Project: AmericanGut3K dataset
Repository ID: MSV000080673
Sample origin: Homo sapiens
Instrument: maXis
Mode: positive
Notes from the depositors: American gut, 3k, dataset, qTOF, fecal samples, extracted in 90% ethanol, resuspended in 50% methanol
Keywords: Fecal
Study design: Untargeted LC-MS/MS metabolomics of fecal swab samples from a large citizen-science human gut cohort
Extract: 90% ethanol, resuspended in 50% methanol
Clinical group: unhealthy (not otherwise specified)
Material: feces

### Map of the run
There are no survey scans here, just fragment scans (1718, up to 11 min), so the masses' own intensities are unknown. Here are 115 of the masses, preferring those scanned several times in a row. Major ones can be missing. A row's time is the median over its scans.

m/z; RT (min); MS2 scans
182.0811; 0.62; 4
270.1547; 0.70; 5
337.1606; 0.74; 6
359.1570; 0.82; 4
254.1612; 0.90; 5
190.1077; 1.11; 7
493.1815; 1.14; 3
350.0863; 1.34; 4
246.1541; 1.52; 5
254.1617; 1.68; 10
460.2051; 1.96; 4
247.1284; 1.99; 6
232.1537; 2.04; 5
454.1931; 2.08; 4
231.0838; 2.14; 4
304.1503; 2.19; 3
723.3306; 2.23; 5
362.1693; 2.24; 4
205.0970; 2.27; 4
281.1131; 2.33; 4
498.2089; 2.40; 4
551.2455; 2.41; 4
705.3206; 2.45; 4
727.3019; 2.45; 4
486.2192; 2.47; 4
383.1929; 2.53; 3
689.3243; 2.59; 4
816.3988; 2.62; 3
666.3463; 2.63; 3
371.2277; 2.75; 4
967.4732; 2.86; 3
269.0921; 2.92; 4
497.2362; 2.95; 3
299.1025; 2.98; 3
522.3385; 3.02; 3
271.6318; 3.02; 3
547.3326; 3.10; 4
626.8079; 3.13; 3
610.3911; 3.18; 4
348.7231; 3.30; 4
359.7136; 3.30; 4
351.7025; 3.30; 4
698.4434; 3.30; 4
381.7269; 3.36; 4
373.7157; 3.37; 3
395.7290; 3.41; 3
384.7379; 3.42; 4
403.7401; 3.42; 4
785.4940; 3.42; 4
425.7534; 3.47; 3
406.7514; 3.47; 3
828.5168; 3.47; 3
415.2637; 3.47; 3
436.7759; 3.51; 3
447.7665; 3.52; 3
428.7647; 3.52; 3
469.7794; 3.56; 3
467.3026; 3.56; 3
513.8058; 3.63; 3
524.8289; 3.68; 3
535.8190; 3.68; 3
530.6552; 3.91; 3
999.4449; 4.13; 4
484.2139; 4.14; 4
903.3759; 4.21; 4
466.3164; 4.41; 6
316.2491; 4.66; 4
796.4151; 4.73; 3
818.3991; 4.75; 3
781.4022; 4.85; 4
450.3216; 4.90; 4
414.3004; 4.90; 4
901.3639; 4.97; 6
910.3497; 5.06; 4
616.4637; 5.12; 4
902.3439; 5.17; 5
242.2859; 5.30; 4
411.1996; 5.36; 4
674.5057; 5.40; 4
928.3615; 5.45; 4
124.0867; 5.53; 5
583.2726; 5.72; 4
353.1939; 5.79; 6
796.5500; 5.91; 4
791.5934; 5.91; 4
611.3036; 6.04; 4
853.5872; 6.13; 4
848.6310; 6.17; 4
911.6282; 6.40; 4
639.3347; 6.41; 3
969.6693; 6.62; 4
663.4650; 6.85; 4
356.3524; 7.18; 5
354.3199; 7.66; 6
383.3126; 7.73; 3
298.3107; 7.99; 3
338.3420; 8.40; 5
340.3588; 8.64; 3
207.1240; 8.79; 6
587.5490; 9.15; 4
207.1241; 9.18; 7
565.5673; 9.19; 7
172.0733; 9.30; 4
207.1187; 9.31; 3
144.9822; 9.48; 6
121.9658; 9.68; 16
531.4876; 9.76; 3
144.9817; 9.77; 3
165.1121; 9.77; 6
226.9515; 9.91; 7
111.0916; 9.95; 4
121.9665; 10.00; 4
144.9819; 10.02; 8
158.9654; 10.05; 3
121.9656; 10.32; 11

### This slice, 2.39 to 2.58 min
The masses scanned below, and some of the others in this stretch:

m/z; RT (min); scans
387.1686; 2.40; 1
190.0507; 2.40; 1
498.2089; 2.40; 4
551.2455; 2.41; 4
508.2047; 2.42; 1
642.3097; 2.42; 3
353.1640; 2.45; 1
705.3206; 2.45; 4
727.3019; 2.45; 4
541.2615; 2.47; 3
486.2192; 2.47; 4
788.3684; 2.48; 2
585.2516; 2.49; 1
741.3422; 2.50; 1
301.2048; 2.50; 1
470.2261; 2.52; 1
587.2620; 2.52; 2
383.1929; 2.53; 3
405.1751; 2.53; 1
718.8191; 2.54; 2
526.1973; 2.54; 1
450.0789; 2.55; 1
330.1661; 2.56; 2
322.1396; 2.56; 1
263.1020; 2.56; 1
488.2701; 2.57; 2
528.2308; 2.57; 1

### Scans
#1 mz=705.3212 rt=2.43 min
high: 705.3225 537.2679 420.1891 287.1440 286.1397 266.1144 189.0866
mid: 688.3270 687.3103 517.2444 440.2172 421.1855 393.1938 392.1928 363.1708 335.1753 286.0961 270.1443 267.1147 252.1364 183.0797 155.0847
Best ion formula, uncertain: C31H45N8O11+. Confidence 0.81.
Annotated peaks: 155.0847 C12H11+; 183.0797 C13H11O+; 189.0866 C7H13N2O4+; 266.1144 C13H12N7+; 286.0961 C18H12N3O+; 335.1753 C21H23N2O2+; 392.1928 C18H26N5O5+; 440.2172 C24H30N3O5+; 687.3103 C31H43N8O10+ (loss of H2O); 705.3225 C31H45N8O11+ precursor

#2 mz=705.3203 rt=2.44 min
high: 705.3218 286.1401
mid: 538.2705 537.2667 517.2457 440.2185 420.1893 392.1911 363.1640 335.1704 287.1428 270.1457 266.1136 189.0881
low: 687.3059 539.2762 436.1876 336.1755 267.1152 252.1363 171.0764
Best ion formula, uncertain: C31H45N8O11+. Confidence 0.81.
Annotated peaks: 171.0764 C7H11N2O3+; 189.0881 C8H9N6+; 270.1457 C13H16N7+; 517.2457 C29H33N4O5+; 687.3059 C31H43N8O10+ (loss of H2O); 705.3218 C31H45N8O11+ precursor

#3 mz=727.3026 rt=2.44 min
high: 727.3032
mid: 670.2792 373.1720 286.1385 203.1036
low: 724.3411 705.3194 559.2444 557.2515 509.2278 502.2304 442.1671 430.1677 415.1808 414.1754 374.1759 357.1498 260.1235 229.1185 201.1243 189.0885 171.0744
C31H44N8NaO11+; most likely C31H44N8O11 as [M+Na]+. No structure assigned. This ion alone may not settle the call. Confidence 0.75.
Annotated peaks: 201.1243 C12H18NaO+; 727.3032 C31H44N8NaO11+ precursor

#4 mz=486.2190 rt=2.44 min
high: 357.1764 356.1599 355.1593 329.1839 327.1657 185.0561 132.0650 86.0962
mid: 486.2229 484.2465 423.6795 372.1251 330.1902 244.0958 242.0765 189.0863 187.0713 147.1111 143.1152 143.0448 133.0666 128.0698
Losses from the precursor: C5H7NO3 to 357.1764. Fragments with one fitting formula: 143.0448 C5H7N2O3+, 132.0650 C5H10NO3+, 86.0962 C5H12N+.

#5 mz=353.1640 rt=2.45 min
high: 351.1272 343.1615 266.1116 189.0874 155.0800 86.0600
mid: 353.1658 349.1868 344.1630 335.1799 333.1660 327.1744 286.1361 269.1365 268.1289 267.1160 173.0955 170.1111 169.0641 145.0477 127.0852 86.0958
Fragments with one fitting formula: 86.0958 C5H12N+, 86.0600 C4H8NO+.

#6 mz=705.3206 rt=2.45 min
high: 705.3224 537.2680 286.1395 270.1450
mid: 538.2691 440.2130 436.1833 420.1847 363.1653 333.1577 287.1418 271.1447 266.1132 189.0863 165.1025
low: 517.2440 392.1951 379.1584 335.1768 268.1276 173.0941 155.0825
Appears at about the same time as scan 3, and together they fit one molecule, C31H44N8O11, as [M+Na]+ there and [M+H]+ here. So this ion is probably C31H45N8O11+.
Annotated peaks: 165.1025 C9H13N2O+; 189.0863 C7H13N2O4+; 268.1276 C12H18N3O4+; 271.1447 C16H19N2O2+; 335.1768 C10H23N8O5+; 379.1584 C16H27O10+; 392.1951 C23H26N3O3+; 705.3224 C31H45N8O11+ precursor

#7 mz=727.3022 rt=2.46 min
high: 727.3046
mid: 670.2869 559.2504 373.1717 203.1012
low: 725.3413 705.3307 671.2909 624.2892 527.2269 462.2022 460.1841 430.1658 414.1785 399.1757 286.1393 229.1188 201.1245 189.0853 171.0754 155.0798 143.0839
C31H44N8NaO11+; most likely C31H44N8O11 as [M+Na]+. No structure assigned. This ion alone may not settle the call. Confidence 0.75.
Annotated peaks: 155.0798 C5H9N5O+•; 171.0754 C7H11N2O3+; 189.0853 C6H10N6Na+; 201.1245 C12H18NaO+; 624.2892 C29H41N6NaO8+•; 727.3046 C31H44N8NaO11+ precursor

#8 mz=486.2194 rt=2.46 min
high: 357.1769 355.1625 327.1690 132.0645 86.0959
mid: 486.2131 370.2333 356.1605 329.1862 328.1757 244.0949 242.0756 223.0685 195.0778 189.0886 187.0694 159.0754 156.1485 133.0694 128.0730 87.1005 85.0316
Losses from the precursor: C5H7NO3 to 357.1769. Fragments with one fitting formula: 159.0754 C6H11N2O3+, 156.1485 C8H18N3+, 132.0645 C5H10NO3+, 86.0959 C5H12N+.

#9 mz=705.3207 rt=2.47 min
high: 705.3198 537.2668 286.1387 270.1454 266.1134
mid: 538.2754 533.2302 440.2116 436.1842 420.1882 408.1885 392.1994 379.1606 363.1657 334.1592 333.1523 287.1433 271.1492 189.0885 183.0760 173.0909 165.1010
Appears at about the same time as scan 3, and together they fit one molecule, C31H44N8O11, as [M+Na]+ there and [M+H]+ here. So this ion is probably C31H45N8O11+.
Annotated peaks: 165.1010 C9H13N2O+; 173.0909 C7H13N2O3+; 183.0760 C8H11N2O3+; 189.0885 C8H9N6+; 286.1387 C12H20N3O5+; 533.2302 C19H33N8O10+; 705.3198 C31H45N8O11+ precursor

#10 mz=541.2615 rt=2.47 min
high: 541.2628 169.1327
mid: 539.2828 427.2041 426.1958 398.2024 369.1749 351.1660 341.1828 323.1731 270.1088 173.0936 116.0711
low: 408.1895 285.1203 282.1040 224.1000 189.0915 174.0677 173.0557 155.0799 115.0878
C23H37N6O9+; most likely C23H36N6O9 as [M+H]+. No structure assigned. Confidence 0.92. Class: Polypeptides. This scan alone may not settle the call.
Annotated peaks: 116.0711 C5H10NO2+; 155.0799 C5H9N5O+•; 169.1327 C9H17N2O+; 173.0936 C10H11N3+•; 174.0677 C11H10O2+•; 189.0915 C12H13O2+; 270.1088 C11H16N3O5+; 282.1040 C7H16N5O7+; 323.1731 C20H23N2O2+; 351.1660 C16H23N4O5+; 369.1749 C16H25N4O6+; 398.2024 C17H28N5O6+; 426.1958 C18H28N5O7+; 427.2041 C18H29N5O7+•; 541.2628 C23H37N6O9+ precursor

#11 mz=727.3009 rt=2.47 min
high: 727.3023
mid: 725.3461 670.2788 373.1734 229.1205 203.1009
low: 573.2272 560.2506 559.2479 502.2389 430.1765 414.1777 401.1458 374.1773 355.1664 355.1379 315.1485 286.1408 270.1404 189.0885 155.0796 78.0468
C31H44N8NaO11+; most likely C31H44N8O11 as [M+Na]+. No structure assigned. This ion alone may not settle the call. Confidence 0.75.
Annotated peaks: 78.0468 C6H6+•; 203.1009 C7H12N6Na+; 229.1205 C13H15N3O+•; 270.1404 C7H20N5O6+; 727.3023 C31H44N8NaO11+ precursor

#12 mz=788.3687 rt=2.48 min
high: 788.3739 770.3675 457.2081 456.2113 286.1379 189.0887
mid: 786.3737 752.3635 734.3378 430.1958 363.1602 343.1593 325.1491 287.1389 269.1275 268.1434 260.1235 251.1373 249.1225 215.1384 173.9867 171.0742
Losses from the precursor: 3 H2O to 734.3378.

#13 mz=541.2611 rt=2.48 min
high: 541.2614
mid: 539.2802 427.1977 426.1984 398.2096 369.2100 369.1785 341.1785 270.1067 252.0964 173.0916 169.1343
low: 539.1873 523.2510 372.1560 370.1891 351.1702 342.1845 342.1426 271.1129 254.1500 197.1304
C23H37N6O9+; most likely C23H36N6O9 as [M+H]+. No structure assigned. Confidence 0.92. Class: Polypeptides. This scan alone may not settle the call.
Annotated peaks: 173.0916 C7H13N2O3+; 252.0964 C11H14N3O4+; 254.1500 C12H20N3O3+; 271.1129 C8H19N2O8+; 342.1426 C15H22N2O7+•; 351.1702 C21H23N2O3+; 369.1785 C21H25N2O4+; 370.1891 C21H26N2O4+•; 426.1984 C18H28N5O7+; 427.1977 C22H27N4O5+; 523.2510 C23H35N6O8+ (loss of H2O); 541.2614 C23H37N6O9+ precursor

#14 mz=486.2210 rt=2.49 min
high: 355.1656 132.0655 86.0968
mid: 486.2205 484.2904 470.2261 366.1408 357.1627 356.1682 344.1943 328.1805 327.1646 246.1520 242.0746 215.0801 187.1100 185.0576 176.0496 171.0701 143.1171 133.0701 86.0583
Fragments with one fitting formula: 132.0655 C5H10NO3+, 86.0968 C5H12N+.

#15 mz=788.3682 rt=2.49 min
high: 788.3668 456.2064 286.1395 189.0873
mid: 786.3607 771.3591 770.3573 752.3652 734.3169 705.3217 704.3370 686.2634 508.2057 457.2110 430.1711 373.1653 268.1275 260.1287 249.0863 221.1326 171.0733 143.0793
Losses from the precursor: H2O to 770.3573.

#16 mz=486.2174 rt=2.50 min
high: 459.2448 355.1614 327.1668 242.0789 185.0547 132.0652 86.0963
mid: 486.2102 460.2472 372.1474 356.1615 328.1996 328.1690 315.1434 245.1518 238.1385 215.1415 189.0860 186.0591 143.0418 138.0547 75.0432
Fragments with one fitting formula: 138.0547 C7H8NO2+, 132.0652 C5H10NO3+, 86.0963 C5H12N+, 75.0432 C3H7O2+.

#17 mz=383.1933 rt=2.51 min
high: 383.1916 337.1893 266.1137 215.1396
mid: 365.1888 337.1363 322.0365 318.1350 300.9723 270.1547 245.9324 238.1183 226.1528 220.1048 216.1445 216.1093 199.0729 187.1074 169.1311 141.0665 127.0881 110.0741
C17H27N4O6+; most likely C17H26N4O6 as [M+H]+. No structure assigned. This scan alone may not settle the call. Confidence 0.86.
Candidates for C17H26N4O6 [M+H]+, with the chance of each: 15% CC(C)C(NC(=O)C1CCCN1C(=O)CNC(=O)C1CCC(=O)N1)C(=O)O (in silico); 85% not listed
Annotated peaks: 141.0665 C6H9N2O2+; 187.1074 C8H15N2O3+; 215.1396 C10H19N2O3+; 238.1183 C11H16N3O3+; 266.1137 C12H16N3O4+; 383.1916 C17H27N4O6+ precursor

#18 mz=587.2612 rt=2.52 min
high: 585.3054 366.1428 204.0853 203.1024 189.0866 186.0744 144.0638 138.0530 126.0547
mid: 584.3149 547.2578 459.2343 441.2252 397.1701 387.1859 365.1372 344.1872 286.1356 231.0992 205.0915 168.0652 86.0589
Fragments with one fitting formula: 168.0652 C8H10NO3+, 126.0547 C6H8NO2+.

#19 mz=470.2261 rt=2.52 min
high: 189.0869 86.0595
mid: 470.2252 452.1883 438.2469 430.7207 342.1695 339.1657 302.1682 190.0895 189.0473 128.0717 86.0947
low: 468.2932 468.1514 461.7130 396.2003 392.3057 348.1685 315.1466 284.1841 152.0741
C20H32N5O8+; most likely C20H31N5O8 as [M+H]+. No structure assigned. This scan alone may not settle the call. Confidence 0.74.
Candidates for C20H31N5O8 [M+H]+, with the chance of each: 10% CC(C)CC(NC(=O)CNC(=O)CNC(=O)C1CCC(=O)N1)C(=O)N1CC(O)CC1C(=O)O (in silico); 90% not listed
Annotated peaks: 86.0595 C4H8NO+; 189.0869 C7H13N2O4+; 284.1841 C15H26NO4+; 339.1657 C15H23N4O5+; 470.2252 C20H32N5O8+ precursor

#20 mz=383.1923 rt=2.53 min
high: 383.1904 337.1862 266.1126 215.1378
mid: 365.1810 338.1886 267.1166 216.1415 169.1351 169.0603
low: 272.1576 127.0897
C17H27N4O6+; most likely C17H26N4O6 as [M+H]+. No structure assigned. Confidence 0.87.
Candidates, with the chance of each: 19% CC(C)C(NC(=O)C1CCCN1C(=O)CNC(=O)C1CCC(=O)N1)C(=O)O as [M+H]+ (in silico); 3% CC(C)C(NC(=O)C1CCCN1C(=O)CNC(=O)C(N)CCC(=O)O)C(=O)O as [M+H-H2O]+ (in silico); 78% not listed
Annotated peaks: 169.0603 C7H9N2O3+; 215.1378 C10H19N2O3+; 266.1126 C12H16N3O4+; 337.1862 C16H25N4O4+ (loss of CH2O2); 365.1810 C17H25N4O5+ (loss of H2O); 383.1904 C17H27N4O6+ precursor

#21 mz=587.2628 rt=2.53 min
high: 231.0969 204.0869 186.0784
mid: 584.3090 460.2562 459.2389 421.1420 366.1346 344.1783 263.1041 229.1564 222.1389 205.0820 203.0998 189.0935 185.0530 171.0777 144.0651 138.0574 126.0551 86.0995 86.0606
Fragments with one fitting formula: 144.0651 C6H10NO3+, 126.0551 C6H8NO2+, 86.0606 C4H8NO+.

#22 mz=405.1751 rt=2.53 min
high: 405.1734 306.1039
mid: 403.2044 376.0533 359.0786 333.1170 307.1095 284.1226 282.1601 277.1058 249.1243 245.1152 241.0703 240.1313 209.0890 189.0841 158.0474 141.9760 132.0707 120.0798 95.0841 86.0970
Comes out with scan 17, and the two masses fit one molecule, C17H26N4O6, as [M+H]+ there and [M+Na]+ here. The ion is then C17H26N4NaO6+.
Annotated peaks: 86.0970 C5H12N+; 120.0798 C8H10N+; 141.9760 C4NO5+; 158.0474 C9H6N2O+•; 189.0841 C5H14N2NaO4+; 209.0890 C8H14N2NaO3+; 240.1313 C9H19N3NaO3+; 241.0703 C11H13O6+; 284.1226 C12H18N3O5+; 306.1039 C12H17N3NaO5+ (loss of C5H9NO); 405.1734 C17H26N4NaO6+ precursor

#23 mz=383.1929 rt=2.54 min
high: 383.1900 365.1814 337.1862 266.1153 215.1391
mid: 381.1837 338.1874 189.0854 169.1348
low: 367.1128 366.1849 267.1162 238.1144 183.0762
C17H27N4O6+; most likely C17H26N4O6 as [M+H]+. No structure assigned. Confidence 0.87.
Candidates, with the chance of each: 19% CC(C)C(NC(=O)C1CCCN1C(=O)CNC(=O)C1CCC(=O)N1)C(=O)O as [M+H]+ (in silico); 3% CC(C)C(NC(=O)C1CCCN1C(=O)CNC(=O)C(N)CCC(=O)O)C(=O)O as [M+H-H2O]+ (in silico); 78% not listed
Annotated peaks: 183.0762 C8H11N2O3+; 215.1391 C10H19N2O3+; 337.1862 C16H25N4O4+ (loss of CH2O2); 365.1814 C17H25N4O5+ (loss of H2O); 383.1900 C17H27N4O6+ precursor

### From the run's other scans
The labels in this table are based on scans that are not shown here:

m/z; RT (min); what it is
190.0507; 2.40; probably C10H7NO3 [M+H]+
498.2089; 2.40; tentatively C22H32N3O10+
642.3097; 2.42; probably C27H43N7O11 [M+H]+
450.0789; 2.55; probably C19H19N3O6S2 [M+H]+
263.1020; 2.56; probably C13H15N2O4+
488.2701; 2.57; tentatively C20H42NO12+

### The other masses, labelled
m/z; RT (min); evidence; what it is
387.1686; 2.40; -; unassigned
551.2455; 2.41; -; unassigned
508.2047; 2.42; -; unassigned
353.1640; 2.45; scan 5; unassigned
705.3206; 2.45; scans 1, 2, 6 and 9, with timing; probably [M+H]+ of the molecule that gives 727.3019 (C31H44N8O11)
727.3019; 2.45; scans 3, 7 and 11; probably C31H44N8O11 [M+Na]+
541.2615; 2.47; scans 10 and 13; probably C23H36N6O9 [M+H]+
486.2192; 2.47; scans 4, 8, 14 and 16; unassigned
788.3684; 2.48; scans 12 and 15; unassigned
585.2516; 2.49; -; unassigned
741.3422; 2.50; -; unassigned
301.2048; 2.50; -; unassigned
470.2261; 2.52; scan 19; probably C20H31N5O8 [M+H]+
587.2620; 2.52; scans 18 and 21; unassigned
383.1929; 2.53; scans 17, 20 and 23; probably C17H26N4O6 [M+H]+
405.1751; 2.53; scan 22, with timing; probably [M+Na]+ of the molecule that gives 383.1929 (C17H26N4O6)
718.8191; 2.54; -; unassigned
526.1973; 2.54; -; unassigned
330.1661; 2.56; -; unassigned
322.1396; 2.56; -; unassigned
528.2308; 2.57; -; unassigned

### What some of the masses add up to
- At 2.45 min, 2 masses probably come from one molecule, C31H44N8O11: 727.3019 [M+Na]+ and 705.3206 [M+H]+.
- At 2.53 min, 2 masses probably come from one molecule, C17H26N4O6: 383.1929 [M+H]+ and 405.1751 [M+Na]+.